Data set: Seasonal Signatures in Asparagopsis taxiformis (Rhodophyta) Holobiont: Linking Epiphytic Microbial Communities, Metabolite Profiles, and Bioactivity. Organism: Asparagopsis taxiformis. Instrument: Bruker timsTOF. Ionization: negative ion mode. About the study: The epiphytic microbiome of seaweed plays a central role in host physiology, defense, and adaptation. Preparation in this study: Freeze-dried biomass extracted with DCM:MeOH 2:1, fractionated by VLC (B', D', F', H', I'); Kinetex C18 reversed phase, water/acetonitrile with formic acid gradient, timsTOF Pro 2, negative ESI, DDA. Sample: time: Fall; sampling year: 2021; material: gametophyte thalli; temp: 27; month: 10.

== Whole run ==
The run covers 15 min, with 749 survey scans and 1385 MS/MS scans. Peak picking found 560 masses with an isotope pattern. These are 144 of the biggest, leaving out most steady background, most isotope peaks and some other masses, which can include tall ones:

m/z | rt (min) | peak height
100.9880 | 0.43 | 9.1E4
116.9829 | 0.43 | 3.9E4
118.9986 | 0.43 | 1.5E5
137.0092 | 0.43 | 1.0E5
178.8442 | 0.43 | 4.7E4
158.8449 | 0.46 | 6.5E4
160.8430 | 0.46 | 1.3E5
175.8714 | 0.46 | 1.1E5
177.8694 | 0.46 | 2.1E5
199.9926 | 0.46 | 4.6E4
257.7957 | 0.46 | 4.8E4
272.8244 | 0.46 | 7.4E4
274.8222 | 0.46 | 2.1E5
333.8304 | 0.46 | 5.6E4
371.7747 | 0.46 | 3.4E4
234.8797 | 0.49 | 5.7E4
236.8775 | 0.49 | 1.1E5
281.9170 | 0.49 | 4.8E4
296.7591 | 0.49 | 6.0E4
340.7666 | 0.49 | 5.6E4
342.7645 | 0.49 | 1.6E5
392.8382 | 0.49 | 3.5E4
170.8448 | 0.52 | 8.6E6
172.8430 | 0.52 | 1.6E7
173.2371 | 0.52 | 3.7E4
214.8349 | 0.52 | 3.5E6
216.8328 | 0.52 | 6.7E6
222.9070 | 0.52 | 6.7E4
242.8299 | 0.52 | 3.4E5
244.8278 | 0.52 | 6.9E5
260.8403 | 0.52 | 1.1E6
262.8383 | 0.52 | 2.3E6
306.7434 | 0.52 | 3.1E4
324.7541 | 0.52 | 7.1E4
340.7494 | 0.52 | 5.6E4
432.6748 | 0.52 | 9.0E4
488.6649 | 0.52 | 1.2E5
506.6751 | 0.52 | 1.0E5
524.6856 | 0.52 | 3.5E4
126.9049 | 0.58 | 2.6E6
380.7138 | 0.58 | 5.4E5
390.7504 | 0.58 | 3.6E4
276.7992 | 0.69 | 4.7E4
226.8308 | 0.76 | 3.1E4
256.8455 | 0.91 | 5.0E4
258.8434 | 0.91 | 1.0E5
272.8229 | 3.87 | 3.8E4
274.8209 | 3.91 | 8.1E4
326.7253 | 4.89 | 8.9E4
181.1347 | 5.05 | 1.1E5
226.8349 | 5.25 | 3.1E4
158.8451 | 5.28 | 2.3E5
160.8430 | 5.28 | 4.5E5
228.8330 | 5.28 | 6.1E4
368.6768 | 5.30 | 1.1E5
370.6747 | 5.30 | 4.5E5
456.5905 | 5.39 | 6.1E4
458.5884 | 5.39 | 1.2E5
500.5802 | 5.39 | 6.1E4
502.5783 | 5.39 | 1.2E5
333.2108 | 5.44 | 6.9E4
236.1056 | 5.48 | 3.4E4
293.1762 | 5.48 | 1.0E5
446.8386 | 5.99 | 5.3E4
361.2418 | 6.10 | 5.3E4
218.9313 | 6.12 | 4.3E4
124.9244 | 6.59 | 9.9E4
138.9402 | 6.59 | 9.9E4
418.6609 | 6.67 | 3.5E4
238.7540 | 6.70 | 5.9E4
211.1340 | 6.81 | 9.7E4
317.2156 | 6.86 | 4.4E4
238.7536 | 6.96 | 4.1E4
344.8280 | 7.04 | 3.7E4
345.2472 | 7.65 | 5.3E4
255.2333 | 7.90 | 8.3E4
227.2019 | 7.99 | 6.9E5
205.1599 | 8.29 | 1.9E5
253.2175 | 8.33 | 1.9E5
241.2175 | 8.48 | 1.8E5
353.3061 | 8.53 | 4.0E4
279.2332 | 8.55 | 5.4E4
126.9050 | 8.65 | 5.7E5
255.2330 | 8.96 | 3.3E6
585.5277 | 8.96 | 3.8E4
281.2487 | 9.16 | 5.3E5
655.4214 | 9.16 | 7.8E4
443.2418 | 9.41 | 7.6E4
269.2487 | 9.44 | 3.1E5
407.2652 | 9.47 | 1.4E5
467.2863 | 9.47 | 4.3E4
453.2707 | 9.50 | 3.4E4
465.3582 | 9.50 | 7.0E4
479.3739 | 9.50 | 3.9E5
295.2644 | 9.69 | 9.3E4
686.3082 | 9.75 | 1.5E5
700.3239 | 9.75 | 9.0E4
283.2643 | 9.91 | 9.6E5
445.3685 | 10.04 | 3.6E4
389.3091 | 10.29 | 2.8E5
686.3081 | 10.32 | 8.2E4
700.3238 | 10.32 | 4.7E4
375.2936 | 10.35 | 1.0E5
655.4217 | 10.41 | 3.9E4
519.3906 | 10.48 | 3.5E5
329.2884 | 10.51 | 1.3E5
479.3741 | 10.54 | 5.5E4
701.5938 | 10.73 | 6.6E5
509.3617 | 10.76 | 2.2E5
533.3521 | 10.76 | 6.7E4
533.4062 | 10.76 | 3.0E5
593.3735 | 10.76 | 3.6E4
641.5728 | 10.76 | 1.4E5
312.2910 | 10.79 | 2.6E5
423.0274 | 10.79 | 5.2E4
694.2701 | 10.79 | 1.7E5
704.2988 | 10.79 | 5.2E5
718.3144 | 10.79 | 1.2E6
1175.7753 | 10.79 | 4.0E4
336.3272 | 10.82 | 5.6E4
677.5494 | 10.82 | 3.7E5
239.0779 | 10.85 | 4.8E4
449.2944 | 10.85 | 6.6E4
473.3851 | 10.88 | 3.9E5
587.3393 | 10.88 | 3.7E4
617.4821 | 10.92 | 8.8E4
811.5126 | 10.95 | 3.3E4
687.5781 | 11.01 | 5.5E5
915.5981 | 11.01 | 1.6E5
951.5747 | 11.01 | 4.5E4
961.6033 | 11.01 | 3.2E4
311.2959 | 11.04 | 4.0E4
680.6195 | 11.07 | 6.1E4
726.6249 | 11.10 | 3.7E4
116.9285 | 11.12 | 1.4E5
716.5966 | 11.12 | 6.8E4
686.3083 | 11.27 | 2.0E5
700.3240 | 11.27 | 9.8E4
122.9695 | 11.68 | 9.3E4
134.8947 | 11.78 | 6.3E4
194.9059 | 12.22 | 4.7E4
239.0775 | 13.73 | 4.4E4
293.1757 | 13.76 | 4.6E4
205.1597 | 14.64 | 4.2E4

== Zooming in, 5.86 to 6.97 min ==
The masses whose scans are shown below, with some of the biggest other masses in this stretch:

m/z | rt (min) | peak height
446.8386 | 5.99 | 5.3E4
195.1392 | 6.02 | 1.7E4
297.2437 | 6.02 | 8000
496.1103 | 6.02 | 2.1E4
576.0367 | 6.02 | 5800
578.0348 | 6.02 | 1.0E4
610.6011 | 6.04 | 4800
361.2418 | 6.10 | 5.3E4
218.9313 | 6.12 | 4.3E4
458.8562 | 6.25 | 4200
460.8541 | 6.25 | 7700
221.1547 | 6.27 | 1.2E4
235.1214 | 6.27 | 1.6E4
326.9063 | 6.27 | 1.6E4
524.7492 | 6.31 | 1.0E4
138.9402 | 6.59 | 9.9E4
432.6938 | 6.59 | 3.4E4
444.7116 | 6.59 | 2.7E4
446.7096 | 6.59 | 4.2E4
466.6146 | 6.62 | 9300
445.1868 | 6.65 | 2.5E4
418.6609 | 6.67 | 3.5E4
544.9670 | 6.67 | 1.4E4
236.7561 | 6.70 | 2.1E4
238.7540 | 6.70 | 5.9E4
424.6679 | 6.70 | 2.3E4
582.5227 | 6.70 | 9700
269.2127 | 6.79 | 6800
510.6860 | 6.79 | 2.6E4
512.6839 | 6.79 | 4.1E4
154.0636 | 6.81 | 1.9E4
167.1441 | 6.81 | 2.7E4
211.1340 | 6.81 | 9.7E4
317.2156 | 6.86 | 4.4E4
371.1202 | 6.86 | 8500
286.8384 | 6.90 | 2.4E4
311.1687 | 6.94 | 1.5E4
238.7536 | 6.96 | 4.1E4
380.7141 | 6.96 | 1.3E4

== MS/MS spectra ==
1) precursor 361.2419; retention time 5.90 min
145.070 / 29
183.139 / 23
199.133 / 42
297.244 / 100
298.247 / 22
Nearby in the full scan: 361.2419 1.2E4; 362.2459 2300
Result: Best ion formula, uncertain: C19H37O4S-. A better scan would help confirm this. Estimated probability 0.70.
Peak assignments: 297.244 = C18H33O3- (loss of CH4OS); 199.133 = C11H19O3-; 183.139 = C11H19O2-; 145.070 = C7H13OS-

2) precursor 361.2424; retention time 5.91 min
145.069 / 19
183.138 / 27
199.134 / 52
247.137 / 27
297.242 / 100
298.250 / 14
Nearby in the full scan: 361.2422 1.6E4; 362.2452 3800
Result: Ion C19H37O4S-, likely [M-H]- of C19H38O4S; structure open. Estimated probability 0.71.
Peak assignments: 247.137 = C12H23O3S-; 199.134 = C11H19O3-; 183.138 = C11H19O2-; 145.069 = C7H13OS-

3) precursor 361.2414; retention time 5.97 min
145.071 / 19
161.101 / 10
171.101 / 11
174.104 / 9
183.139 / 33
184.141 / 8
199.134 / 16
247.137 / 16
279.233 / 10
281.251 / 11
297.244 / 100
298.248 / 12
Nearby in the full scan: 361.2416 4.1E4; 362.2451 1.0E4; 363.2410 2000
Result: Best ion formula, uncertain: C19H37O4S-. Estimated probability 0.71.
Peak assignments: 297.244 = C18H33O3- (loss of CH4OS); 279.233 = C18H31O2-; 247.137 = C12H23O3S-; 199.134 = C11H19O3-; 183.139 = C11H19O2-; 161.101 = C8H17OS-

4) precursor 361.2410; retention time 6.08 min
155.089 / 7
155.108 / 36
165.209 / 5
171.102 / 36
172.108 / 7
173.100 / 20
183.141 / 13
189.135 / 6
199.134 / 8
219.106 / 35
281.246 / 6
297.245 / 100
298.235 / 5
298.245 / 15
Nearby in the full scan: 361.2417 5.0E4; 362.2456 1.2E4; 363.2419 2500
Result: Best ion formula, uncertain: C19H37O4S-. A better scan would help confirm this.

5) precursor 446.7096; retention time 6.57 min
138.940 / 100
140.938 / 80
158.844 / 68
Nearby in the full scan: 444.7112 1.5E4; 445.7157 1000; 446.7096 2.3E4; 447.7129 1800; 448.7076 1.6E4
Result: Reads as inorganic or metal-containing ion. Estimated probability 0.80.

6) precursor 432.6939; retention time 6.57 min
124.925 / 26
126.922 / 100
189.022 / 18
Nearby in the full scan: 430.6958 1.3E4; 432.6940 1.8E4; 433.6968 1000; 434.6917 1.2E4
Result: Reads as inorganic or metal-containing ion. A better scan would help confirm this. Estimated probability 0.78.

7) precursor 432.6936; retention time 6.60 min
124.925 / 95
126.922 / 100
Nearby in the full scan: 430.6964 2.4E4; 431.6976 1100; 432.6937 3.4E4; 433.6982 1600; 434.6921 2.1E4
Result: Reads as inorganic or metal-containing ion. A better scan would help confirm this. Estimated probability 0.78.

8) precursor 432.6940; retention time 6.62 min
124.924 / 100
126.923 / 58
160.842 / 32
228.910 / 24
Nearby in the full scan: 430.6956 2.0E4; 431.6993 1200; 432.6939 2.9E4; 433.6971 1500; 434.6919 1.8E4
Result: Reads as inorganic or metal-containing ion. A better scan would help confirm this. Estimated probability 0.78.

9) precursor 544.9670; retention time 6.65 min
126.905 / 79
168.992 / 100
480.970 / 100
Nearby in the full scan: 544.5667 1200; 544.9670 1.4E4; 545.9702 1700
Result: Reads as inorganic or metal-containing ion. A better scan would help confirm this. Estimated probability 0.78.

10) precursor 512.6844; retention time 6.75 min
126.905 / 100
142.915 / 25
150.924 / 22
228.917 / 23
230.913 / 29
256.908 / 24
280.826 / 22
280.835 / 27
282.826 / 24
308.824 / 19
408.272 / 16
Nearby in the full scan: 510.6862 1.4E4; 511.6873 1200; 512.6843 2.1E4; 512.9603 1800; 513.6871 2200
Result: Reads as inorganic or metal-containing ion. A better scan would help confirm this. Estimated probability 0.78.

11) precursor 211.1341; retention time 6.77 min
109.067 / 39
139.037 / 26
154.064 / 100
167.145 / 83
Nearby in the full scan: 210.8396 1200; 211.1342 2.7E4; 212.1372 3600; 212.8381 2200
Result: Ion C12H19O3-, likely [M-H]- of C12H20O3; structure open. Estimated probability 0.98.
Peak assignments: 167.145 = C11H19O- (loss of CO2); 154.064 = C8H10O3-•; 109.067 = C7H9O-
Structure candidates for C12H20O3 [M-H]-, most likely first: 2-tert-butyl-5,5-dimethyl-4-oxohex-2-enoic acid, CC(C)(C)C(=O)C=C(C(=O)O)C(C)(C)C (6%); 3,3-bis(2-methylpropyl)oxolane-2,5-dione, CC(C)CC1(CC(C)C)CC(=O)OC1=O (6%); 3,5-ditert-butyl-5-hydroxyfuran-2-one, CC(C)(C)C1=CC(O)(C(C)(C)C)OC1=O (6%); 3,4-ditert-butyloxolane-2,5-dione, CC(C)(C)C1C(=O)OC(=O)C1C(C)(C)C (3%); not listed (79%)

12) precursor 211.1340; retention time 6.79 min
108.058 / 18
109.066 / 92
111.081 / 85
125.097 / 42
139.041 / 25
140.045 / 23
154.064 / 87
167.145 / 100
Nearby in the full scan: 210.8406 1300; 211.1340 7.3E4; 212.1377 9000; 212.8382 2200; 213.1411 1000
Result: Ion C12H19O3-, likely [M-H]- of C12H20O3; structure open. Estimated probability 0.98.
Peak assignments: 167.145 = C11H19O- (loss of CO2); 154.064 = C8H10O3-•; 139.041 = C7H7O3- (loss of C5H12); 125.097 = C8H13O- (loss of C4H6O2); 111.081 = C7H11O-; 109.066 = C7H9O-; 108.058 = C7H8O-•
Structure candidates for C12H20O3 [M-H]-, most likely first: 2-tert-butyl-5,5-dimethyl-4-oxohex-2-enoic acid, CC(C)(C)C(=O)C=C(C(=O)O)C(C)(C)C (6%); 3,3-bis(2-methylpropyl)oxolane-2,5-dione, CC(C)CC1(CC(C)C)CC(=O)OC1=O (6%); 3,5-ditert-butyl-5-hydroxyfuran-2-one, CC(C)(C)C1=CC(O)(C(C)(C)C)OC1=O (6%); 3,4-ditert-butyloxolane-2,5-dione, CC(C)(C)C1C(=O)OC(=O)C1C(C)(C)C (3%); not listed (79%)

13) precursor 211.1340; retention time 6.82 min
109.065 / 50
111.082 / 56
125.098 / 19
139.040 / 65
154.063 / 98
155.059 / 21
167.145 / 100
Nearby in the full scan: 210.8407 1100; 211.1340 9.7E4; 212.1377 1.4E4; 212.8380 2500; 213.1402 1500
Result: Ion C12H19O3-, likely [M-H]- of C12H20O3; structure open. Estimated probability 0.99.
Peak assignments: 167.145 = C11H19O- (loss of CO2); 154.063 = C8H10O3-•; 139.040 = C7H7O3- (loss of C5H12); 111.082 = C7H11O-; 109.065 = C7H9O-
Structure candidates for C12H20O3 [M-H]-, most likely first: 2-tert-butyl-5,5-dimethyl-4-oxohex-2-enoic acid, CC(C)(C)C(=O)C=C(C(=O)O)C(C)(C)C (6%); 3,3-bis(2-methylpropyl)oxolane-2,5-dione, CC(C)CC1(CC(C)C)CC(=O)OC1=O (6%); 3,5-ditert-butyl-5-hydroxyfuran-2-one, CC(C)(C)C1=CC(O)(C(C)(C)C)OC1=O (6%); 3,4-ditert-butyloxolane-2,5-dione, CC(C)(C)C1C(=O)OC(=O)C1C(C)(C)C (3%); not listed (79%)

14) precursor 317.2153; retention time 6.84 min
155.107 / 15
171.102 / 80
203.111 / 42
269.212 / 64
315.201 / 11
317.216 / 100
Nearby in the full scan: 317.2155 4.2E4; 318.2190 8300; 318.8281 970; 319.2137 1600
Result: Ion C17H33O3S-, likely [M-H]- of C17H34O3S; structure open. Estimated probability 0.95. Class: Fatty Acyls.
Peak assignments: 317.216 = C17H33O3S- precursor; 269.212 = C16H29O3- (loss of CH4S); 203.111 = C10H19O2S-; 171.102 = C9H15O3-
Structure candidates for C17H34O3S [M-H]-, most likely first: CCCCCCC(O)C(CCCCCCCC(=O)O)SC (in silico) (15%); not listed (85%)

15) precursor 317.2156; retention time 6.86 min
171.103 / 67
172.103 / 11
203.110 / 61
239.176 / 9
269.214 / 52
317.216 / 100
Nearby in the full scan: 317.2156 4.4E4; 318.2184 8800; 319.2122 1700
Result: Ion C17H33O3S-, likely [M-H]- of C17H34O3S; structure open. Estimated probability 0.95. Class: Fatty Acyls.
Peak assignments: 317.216 = C17H33O3S- precursor; 203.110 = C10H19O2S-; 171.103 = C9H15O3-
Structure candidates for C17H34O3S [M-H]-, most likely first: CCCCCCC(O)C(CCCCCCCC(=O)O)SC (in silico) (15%); not listed (85%)

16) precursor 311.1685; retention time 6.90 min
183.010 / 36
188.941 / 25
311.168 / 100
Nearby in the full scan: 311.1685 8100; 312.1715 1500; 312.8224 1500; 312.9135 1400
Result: Composition C17H27O3S-; not identified further. A better scan would help confirm this.

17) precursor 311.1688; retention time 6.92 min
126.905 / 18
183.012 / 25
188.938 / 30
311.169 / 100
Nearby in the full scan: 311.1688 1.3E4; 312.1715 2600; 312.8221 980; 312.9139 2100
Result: Ion C17H27O3S-, likely [M-H]- of C17H28O3S; structure open.

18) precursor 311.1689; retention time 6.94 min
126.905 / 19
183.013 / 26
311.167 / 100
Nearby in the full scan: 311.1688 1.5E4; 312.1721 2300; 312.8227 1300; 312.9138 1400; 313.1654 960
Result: Ion C17H27O3S-, likely [M-H]- of C17H28O3S; structure open. Estimated probability 0.96. Class: Benzene and substituted derivatives.
Peak assignments: 311.167 = C17H27O3S- precursor; 183.013 = C8H7O3S-
Structure candidates for C17H28O3S [M-H]-, most likely first: C11-LAS, CCCCCCC(CCCC)c1ccc(S(=O)(=O)O)cc1 (22%); not listed (78%)

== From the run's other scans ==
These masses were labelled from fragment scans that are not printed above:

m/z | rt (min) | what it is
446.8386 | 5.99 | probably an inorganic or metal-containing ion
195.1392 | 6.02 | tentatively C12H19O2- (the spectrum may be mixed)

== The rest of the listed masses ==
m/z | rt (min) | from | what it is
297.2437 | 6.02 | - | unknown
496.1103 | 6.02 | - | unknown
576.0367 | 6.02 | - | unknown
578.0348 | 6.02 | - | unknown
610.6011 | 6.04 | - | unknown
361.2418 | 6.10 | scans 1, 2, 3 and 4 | probably C19H38O4S [M-H]-
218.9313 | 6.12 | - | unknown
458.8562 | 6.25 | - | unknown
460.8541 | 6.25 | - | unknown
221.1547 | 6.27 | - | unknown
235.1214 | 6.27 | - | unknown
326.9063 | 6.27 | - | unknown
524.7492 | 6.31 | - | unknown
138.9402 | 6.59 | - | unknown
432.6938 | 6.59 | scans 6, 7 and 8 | probably an inorganic or metal-containing ion
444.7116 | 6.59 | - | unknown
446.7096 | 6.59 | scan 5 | probably an inorganic or metal-containing ion
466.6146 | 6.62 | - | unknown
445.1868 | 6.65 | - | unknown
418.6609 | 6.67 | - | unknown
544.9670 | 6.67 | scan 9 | probably an inorganic or metal-containing ion
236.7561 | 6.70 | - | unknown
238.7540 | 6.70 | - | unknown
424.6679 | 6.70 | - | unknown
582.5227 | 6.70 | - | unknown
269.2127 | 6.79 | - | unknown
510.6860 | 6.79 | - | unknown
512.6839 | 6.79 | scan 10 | probably an inorganic or metal-containing ion
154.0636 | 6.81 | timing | probably an in-source fragment of the molecule that gives 211.1340 (C12H20O3)
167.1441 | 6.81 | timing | probably an in-source fragment of the molecule that gives 211.1340 (C12H20O3)
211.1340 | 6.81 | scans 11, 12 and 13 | probably C12H20O3 [M-H]-
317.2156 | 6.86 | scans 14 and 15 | probably C17H34O3S [M-H]-
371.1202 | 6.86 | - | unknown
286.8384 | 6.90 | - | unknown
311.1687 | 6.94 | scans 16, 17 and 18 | probably C17H28O3S [M-H]-
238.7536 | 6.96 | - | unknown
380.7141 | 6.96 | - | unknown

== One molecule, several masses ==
- At 6.81 min, 3 masses probably come from one molecule, C12H20O3: 211.1340 [M-H]-, 154.0636 fragment and 167.1441 fragment.